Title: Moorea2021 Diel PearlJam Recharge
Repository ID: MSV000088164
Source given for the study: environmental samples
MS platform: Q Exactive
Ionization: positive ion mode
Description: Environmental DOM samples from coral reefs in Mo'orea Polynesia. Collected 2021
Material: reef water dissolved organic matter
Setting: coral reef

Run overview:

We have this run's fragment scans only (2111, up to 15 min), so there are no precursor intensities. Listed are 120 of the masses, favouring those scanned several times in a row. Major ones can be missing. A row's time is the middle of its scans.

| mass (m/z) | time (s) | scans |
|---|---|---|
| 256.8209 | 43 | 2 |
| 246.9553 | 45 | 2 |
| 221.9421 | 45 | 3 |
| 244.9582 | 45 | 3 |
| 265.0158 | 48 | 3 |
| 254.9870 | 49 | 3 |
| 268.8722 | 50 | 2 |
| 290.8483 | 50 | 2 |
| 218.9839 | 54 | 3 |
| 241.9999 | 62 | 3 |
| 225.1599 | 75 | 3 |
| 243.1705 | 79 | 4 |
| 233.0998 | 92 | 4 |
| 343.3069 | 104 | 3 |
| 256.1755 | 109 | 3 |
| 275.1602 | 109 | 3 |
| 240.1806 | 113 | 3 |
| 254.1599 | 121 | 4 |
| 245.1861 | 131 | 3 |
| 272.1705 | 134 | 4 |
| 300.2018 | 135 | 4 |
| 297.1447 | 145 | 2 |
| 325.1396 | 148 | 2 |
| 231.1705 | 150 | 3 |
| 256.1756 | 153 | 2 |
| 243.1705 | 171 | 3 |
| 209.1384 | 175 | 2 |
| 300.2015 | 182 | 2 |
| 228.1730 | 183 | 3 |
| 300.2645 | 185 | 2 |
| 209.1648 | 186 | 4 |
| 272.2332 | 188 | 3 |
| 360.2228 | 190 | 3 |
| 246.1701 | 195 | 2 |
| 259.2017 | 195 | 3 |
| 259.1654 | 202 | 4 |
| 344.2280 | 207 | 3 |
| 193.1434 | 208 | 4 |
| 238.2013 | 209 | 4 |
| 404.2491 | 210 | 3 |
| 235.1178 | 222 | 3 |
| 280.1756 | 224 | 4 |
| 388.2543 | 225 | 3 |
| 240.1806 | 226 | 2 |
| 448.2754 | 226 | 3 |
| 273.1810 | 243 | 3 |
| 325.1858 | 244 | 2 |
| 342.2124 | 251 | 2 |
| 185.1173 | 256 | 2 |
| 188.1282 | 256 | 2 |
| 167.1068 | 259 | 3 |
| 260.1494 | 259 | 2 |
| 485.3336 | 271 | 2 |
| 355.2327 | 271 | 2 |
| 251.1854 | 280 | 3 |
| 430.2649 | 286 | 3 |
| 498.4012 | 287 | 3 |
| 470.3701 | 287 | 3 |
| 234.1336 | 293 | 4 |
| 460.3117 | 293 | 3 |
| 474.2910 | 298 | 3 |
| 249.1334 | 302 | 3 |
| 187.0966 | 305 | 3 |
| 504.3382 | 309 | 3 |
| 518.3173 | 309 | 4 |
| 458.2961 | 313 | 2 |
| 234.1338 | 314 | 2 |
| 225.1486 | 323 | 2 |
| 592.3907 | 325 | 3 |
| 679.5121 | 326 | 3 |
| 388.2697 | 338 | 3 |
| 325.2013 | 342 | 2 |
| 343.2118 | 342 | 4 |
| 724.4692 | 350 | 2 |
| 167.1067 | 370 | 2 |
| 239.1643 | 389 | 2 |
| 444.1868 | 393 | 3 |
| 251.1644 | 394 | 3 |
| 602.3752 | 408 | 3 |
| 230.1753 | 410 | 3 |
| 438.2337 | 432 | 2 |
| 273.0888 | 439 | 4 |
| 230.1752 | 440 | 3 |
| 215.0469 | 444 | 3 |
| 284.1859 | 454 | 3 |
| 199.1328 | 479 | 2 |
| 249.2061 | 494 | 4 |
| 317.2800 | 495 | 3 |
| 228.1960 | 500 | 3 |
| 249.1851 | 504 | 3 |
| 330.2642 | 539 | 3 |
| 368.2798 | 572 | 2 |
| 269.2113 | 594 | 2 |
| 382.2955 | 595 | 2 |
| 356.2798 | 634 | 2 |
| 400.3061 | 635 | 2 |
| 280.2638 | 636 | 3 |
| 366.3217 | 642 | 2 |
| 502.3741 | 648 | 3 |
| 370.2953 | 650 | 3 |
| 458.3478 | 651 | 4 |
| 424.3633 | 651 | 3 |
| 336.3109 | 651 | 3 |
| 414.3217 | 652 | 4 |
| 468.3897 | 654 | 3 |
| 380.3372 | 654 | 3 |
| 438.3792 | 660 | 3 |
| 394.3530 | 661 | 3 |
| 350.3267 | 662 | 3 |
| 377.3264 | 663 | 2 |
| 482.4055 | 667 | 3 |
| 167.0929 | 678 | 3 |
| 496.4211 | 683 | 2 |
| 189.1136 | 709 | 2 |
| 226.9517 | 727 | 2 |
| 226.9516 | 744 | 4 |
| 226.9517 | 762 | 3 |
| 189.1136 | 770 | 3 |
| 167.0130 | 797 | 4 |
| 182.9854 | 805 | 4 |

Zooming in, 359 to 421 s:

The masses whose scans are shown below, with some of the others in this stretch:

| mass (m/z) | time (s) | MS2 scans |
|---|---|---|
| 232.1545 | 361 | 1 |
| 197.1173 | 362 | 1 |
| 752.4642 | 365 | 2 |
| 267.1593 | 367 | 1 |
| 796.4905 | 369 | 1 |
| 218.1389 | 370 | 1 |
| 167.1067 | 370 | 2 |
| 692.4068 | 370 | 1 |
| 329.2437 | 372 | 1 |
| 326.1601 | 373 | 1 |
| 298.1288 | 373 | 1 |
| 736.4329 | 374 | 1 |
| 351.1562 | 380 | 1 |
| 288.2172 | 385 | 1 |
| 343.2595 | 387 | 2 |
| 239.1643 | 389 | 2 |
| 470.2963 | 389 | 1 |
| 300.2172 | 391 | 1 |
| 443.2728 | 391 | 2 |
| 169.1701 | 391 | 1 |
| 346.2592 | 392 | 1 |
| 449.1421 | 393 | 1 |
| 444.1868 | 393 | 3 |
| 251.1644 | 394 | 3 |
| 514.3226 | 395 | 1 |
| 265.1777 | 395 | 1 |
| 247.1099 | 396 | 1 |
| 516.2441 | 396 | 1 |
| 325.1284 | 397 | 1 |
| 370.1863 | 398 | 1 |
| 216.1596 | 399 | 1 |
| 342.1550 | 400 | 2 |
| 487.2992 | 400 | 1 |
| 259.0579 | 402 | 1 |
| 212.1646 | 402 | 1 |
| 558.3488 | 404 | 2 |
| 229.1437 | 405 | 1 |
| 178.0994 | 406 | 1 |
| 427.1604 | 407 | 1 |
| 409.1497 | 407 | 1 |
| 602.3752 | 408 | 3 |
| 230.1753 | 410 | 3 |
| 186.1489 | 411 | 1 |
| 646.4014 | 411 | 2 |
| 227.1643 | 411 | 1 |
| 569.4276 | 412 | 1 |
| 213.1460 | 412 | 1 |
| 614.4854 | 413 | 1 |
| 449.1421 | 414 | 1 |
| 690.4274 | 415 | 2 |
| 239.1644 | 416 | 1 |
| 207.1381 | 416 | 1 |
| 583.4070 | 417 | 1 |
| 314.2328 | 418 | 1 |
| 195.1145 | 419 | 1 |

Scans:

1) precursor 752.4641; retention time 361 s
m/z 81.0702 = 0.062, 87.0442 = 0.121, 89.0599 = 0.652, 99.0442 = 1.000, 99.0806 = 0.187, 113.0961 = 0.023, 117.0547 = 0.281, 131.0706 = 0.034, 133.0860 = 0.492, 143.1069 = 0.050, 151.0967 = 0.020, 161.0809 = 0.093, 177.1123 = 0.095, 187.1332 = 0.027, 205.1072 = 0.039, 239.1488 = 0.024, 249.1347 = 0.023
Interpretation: Ion C33H70NO17+, likely [M+NH4]+ of C33H66O17; structure open.

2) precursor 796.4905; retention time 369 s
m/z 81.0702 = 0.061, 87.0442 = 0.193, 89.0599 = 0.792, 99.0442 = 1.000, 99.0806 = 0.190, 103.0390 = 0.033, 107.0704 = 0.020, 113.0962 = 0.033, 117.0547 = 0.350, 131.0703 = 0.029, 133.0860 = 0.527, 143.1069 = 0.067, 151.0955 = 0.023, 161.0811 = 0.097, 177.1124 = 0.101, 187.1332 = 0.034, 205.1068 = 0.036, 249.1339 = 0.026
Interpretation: Ion C35H74NO18+, likely [M+NH4]+ of C35H70O18; structure open.

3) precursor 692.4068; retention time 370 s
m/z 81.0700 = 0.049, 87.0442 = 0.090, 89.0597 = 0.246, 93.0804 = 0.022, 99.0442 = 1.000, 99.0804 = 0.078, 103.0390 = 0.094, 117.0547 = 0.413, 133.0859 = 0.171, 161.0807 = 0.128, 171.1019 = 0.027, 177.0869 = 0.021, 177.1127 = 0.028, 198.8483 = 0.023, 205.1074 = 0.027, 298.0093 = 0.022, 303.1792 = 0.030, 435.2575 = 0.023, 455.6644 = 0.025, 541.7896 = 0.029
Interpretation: Small ions: 133.0859 C6H13O3+, 117.0547 C5H9O3+, 103.0390 C4H7O3+, 99.0442 C5H7O2+, 89.0597 C4H9O2+. Tentative formulas, best first: C30H62NO16+ 0.76. If right, neutral C30H58O16, [M+NH4]+. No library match.

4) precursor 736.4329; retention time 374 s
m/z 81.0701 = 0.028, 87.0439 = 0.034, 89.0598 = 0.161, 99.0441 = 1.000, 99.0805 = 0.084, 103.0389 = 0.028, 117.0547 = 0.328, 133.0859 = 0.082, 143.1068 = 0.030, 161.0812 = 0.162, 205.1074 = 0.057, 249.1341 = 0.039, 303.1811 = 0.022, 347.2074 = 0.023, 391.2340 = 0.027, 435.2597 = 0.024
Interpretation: Small ions: 161.0812 C7H13O4+, 117.0547 C5H9O3+, 99.0805 C6H11O+, 99.0441 C5H7O2+, 89.0598 C4H9O2+. Formula: undetermined. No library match.

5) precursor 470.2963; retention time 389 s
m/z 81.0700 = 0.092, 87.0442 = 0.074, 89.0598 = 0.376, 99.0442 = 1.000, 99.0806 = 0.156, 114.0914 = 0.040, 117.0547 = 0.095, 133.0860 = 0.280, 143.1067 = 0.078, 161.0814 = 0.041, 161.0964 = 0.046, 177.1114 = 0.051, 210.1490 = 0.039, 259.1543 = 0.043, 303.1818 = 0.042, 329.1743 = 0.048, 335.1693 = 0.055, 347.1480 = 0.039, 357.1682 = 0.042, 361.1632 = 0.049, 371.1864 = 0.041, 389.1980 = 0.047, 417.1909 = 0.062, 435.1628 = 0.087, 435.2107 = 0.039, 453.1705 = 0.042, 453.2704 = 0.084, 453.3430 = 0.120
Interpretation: Ion C21H44NO10+, likely [M+NH4]+ of C21H40O10; structure open.

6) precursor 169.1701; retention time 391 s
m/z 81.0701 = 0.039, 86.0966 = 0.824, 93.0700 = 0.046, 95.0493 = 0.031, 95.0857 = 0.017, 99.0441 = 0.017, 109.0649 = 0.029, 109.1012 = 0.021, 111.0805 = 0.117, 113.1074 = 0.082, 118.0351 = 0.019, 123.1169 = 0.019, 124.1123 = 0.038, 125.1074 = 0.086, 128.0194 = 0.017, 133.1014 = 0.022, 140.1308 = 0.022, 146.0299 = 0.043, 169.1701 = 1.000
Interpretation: Ion C10H21N2+, likely [M+H]+ of C10H20N2; structure open.

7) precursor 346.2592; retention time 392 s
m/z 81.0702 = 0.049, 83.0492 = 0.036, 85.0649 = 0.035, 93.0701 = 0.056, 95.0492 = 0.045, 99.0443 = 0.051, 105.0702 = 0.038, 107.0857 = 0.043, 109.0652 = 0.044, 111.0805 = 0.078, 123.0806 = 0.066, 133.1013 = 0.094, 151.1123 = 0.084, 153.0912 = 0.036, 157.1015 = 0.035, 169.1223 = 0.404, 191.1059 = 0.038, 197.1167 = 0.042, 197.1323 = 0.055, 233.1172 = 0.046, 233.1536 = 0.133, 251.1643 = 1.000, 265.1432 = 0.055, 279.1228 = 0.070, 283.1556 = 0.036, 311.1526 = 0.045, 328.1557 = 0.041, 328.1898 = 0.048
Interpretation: Ion C18H36NO5+, likely [M+NH4]+ of C18H32O5; structure open.

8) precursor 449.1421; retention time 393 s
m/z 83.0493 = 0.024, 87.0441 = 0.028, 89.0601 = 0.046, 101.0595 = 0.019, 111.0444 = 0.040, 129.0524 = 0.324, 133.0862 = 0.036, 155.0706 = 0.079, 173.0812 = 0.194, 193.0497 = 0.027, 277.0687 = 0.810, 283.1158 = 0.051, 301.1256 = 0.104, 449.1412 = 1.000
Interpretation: Ion C20H26NaO10+, likely [M+Na]+ of C20H26O10; structure open.

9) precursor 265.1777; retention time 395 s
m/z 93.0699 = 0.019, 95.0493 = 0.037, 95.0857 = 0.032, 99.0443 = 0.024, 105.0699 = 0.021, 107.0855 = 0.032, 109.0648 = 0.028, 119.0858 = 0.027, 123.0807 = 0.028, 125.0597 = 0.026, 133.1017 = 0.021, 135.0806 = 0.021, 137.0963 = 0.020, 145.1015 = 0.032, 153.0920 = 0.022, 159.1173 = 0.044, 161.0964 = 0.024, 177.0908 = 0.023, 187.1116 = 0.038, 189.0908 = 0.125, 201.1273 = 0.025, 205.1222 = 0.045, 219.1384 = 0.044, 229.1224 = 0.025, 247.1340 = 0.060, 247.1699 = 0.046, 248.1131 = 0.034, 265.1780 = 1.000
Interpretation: Small ions: 99.0443 C5H7O2+, 95.0857 C7H11+. Formula: undetermined. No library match.

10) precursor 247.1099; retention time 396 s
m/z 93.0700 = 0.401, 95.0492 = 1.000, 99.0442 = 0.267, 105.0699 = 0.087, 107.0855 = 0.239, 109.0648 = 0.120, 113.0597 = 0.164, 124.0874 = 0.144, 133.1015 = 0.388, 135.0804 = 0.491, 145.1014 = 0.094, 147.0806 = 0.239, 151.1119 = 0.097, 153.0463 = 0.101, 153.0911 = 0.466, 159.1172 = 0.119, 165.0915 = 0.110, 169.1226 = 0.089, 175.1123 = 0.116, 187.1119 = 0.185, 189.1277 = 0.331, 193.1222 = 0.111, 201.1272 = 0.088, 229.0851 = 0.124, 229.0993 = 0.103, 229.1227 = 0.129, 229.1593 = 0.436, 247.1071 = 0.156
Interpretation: Precursor loses H2O to 229.0993. Ion C13H15N2O3+, likely [M+H]+ of C13H14N2O3; structure open.

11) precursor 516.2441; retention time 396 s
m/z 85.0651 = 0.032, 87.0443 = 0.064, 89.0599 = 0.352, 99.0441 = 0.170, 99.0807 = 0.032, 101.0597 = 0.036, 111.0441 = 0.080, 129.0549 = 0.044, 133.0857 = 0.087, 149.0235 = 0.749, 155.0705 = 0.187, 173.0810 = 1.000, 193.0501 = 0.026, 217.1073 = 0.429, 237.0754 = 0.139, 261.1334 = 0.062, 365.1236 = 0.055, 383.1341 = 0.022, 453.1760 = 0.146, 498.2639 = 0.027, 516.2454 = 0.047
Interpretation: Ion C24H38NO11+, likely [M+NH4]+ of C24H34O11; structure open.

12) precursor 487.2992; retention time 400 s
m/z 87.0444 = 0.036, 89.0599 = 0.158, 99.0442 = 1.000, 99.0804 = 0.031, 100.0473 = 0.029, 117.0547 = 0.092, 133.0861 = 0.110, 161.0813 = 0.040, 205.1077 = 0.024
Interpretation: Small ions: 133.0861 C6H13O3+, 117.0547 C5H9O3+, 99.0442 C5H7O2+, 89.0599 C4H9O2+. Formula: undetermined. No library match.

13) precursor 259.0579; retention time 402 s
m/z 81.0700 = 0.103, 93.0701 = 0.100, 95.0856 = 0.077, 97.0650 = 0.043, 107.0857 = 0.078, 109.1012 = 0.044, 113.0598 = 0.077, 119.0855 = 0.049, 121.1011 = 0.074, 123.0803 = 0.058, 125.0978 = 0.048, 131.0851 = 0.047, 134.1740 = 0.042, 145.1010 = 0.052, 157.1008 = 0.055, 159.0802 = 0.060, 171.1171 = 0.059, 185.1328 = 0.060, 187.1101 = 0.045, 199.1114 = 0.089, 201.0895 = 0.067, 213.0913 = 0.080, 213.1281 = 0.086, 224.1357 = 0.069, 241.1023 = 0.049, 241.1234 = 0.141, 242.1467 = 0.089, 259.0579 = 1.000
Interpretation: Ion formula probably C12H12NaO5+.

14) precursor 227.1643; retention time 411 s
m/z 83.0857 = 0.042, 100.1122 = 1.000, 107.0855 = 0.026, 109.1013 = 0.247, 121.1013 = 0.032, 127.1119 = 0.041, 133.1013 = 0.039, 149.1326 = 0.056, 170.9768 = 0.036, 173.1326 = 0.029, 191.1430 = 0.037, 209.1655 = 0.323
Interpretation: Ion C13H23O3+, likely [M+H]+ of C13H22O3; structure open. Some main peaks are unassigned, so the spectrum may be mixed.

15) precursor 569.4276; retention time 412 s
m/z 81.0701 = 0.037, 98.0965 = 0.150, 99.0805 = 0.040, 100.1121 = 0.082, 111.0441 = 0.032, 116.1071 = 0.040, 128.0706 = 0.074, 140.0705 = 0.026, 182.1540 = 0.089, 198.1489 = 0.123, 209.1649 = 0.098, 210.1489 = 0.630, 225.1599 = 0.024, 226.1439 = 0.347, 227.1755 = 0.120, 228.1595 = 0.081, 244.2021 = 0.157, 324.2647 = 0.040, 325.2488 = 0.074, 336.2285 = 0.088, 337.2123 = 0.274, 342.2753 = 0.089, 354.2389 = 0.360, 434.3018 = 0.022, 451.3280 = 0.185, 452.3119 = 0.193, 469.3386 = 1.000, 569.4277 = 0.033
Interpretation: Ion C30H57N4O6+, likely [M+H]+ of C30H56N4O6; structure open.

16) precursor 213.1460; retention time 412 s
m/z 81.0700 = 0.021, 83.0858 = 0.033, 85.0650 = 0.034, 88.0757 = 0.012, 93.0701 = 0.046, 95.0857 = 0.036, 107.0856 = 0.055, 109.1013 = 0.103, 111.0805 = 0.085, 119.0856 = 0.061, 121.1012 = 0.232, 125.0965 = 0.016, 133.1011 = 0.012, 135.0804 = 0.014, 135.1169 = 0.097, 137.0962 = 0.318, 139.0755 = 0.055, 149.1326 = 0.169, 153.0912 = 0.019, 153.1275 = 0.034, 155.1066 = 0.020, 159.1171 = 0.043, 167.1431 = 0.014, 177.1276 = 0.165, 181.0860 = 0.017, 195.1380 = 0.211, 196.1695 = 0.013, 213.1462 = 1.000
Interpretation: Ion formula C10H22NaO3+; adduct and structure open. Another ion of the same compound would help confirm this.

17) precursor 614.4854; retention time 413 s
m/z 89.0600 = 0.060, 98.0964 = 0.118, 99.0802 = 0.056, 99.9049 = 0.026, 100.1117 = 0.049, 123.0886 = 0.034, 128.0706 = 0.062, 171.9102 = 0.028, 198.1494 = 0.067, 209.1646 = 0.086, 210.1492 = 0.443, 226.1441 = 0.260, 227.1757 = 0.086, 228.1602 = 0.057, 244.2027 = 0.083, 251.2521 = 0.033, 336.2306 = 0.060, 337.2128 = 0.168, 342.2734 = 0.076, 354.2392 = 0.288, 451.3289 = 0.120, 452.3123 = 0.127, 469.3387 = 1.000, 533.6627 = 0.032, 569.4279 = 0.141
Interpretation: Precursor loses C2H7N to 569.4279. Small ions: 128.0706 C6H10NO2+, 99.0802 C6H11O+, 98.0964 C6H12N+, 89.0600 C4H9O2+. Formula: undetermined. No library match.

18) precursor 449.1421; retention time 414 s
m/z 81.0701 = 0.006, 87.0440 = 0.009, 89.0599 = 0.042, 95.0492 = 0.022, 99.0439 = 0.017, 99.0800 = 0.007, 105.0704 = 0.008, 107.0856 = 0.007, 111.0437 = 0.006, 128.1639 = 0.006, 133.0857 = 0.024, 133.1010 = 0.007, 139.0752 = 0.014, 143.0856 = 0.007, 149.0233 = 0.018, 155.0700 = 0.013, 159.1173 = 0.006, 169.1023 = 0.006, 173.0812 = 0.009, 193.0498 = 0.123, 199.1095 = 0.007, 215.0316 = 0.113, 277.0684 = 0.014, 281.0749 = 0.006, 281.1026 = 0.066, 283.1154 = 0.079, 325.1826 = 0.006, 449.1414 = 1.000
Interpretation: Ion C20H26NaO10+, likely [M+Na]+ of C20H26O10; structure open.
Ranked candidates for C20H26O10 [M+Na]+: O=C(O)CCCCC(=O)OCCOCCOCCOC(=O)c1ccc(C(=O)O)cc1 (in silico): 0.12; not listed: 0.88

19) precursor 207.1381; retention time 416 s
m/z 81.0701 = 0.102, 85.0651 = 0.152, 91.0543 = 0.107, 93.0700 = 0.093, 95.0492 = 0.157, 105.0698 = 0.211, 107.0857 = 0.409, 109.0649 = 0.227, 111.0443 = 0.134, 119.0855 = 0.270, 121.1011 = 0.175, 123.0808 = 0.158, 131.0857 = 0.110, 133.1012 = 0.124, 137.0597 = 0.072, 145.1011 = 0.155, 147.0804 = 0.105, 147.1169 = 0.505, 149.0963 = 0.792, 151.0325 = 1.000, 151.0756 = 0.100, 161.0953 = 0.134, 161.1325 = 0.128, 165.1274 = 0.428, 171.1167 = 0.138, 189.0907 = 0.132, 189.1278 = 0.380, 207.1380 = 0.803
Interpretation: Precursor loses H2O to 189.1278, 2 H2O to 171.1167, C2H2O to 165.1274, C2H4O2 to 147.1169. Ion formula C13H19O2+; adduct and structure open.

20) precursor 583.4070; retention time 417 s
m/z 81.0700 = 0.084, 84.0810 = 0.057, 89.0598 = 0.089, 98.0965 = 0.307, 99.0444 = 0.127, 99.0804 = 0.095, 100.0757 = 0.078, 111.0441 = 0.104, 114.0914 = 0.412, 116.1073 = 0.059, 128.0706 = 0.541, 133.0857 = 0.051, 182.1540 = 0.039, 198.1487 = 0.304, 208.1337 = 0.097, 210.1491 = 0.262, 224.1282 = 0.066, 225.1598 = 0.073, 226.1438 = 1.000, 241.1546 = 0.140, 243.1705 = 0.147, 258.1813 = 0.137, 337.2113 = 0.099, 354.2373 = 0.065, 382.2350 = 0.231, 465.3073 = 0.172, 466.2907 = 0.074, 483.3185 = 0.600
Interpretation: Small ions: 128.0706 C6H10NO2+, 114.0914 C6H12NO+, 111.0441 C6H7O2+, 99.0444 C5H7O2+, 98.0965 C6H12N+. Tentative formulas, best first: C30H55N4O7+ 0.86. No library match.

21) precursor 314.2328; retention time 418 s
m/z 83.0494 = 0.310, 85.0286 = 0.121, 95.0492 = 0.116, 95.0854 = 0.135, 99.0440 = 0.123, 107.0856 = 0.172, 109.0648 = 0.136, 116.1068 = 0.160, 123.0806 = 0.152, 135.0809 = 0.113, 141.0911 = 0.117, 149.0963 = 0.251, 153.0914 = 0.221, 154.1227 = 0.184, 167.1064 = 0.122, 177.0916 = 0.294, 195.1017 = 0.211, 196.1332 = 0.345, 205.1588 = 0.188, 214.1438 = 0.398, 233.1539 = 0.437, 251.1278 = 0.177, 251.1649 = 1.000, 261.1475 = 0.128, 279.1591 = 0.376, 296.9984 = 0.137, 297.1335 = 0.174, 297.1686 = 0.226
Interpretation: Ion formula probably C17H32NO4+.

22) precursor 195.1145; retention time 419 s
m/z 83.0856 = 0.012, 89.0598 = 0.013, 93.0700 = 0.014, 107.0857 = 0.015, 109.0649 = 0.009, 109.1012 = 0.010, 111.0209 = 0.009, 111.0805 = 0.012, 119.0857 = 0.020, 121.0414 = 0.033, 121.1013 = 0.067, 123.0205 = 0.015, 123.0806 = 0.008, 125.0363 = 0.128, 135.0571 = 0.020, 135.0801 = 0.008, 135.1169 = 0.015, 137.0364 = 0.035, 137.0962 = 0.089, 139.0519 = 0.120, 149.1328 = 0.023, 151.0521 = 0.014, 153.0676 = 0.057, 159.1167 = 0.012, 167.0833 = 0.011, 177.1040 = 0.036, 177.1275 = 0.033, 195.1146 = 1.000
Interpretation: Precursor loses H2O to 177.1040, C3H6 to 153.0676, C4H8 to 139.0519. [M+H]+ of C8H19O3P; a weak lead is Octylphosphonic acid, CCCCCCCCP(=O)(O)O or something close to it. Likely class: Organic phosphonic acids and derivatives.
Ranked candidates for C8H19O3P [M+H]+: Octylphosphonic acid, CCCCCCCCP(=O)(O)O: 0.42; not listed: 0.58

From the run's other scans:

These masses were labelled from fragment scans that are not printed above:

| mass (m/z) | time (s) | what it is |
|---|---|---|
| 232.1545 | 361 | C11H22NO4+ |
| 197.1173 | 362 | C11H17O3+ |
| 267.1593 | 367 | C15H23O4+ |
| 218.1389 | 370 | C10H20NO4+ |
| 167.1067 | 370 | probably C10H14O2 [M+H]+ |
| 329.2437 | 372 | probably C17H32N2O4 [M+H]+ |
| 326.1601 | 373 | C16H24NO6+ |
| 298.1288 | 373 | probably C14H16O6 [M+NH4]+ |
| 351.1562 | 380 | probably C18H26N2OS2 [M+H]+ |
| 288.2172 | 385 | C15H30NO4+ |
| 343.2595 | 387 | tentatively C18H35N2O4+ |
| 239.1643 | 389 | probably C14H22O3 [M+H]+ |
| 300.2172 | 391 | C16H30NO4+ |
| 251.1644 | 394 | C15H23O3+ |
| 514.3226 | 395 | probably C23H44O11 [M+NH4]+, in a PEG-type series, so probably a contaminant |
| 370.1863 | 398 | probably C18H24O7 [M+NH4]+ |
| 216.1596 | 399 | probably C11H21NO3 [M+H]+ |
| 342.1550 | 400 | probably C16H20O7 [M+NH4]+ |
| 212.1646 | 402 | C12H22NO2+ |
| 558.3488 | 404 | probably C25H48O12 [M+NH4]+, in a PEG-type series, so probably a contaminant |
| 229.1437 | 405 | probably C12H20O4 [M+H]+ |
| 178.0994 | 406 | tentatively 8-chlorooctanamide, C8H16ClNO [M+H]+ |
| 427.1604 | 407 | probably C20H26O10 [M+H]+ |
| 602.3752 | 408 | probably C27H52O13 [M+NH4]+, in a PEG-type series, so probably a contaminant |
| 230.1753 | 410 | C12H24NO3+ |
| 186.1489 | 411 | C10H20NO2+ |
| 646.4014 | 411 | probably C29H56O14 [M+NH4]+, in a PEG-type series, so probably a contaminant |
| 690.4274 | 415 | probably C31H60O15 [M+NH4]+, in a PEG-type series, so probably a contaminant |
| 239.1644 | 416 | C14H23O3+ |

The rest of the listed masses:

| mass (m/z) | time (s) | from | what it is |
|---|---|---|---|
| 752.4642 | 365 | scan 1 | probably C33H66O17 [M+NH4]+, in a PEG-type series, so probably a contaminant |
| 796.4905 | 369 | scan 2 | probably C35H70O18 [M+NH4]+, in a PEG-type series, so probably a contaminant |
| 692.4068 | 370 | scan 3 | unknown |
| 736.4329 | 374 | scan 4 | unknown |
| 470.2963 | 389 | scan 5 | probably C21H40O10 [M+NH4]+, in a PEG-type series, so probably a contaminant |
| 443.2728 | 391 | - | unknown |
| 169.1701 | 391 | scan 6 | probably C10H20N2 [M+H]+ |
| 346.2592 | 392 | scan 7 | probably C18H32O5 [M+NH4]+ |
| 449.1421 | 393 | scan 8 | probably C20H26O10 [M+Na]+ |
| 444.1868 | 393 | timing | probably [M+NH4]+ of the molecule that gives 449.1421 (C20H26O10) |
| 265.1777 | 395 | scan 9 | unknown |
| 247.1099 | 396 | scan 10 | probably C13H14N2O3 [M+H]+ |
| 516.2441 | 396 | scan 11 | probably C24H34O11 [M+NH4]+ |
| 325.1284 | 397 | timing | probably [M+H]+ of the molecule that gives 342.1550 (C16H20O7) |
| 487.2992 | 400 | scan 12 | unknown |
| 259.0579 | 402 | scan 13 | tentatively C12H12NaO5+ |
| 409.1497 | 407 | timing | probably [M+H-H2O]+ of the molecule that gives 427.1604 (C20H26O10) |
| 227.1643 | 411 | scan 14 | probably C13H22O3 [M+H]+ (the spectrum may be mixed) |
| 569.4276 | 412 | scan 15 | probably C30H56N4O6 [M+H]+ |
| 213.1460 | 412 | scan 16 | probably C10H22NaO3+ |
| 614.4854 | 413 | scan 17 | unknown |
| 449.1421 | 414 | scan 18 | probably C20H26O10 [M+Na]+ |
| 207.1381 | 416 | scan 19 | C13H19O2+ |
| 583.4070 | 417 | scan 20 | unknown |
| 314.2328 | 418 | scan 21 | tentatively C17H32NO4+ |
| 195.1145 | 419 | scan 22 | tentatively Octylphosphonic acid or an isomer, C8H19O3P [M+H]+, usually a lab contaminant |

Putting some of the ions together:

- At 393 s, 2 masses probably come from one molecule, C20H26O10: 449.1421 [M+Na]+ and 444.1868 [M+NH4]+.
- At 400 s, 2 masses probably come from one molecule, C16H20O7: 342.1550 [M+NH4]+ and 325.1284 [M+H]+.
- At 407 s, 2 masses probably come from one molecule, C20H26O10: 427.1604 [M+H]+ and 409.1497 [M+H-H2O]+.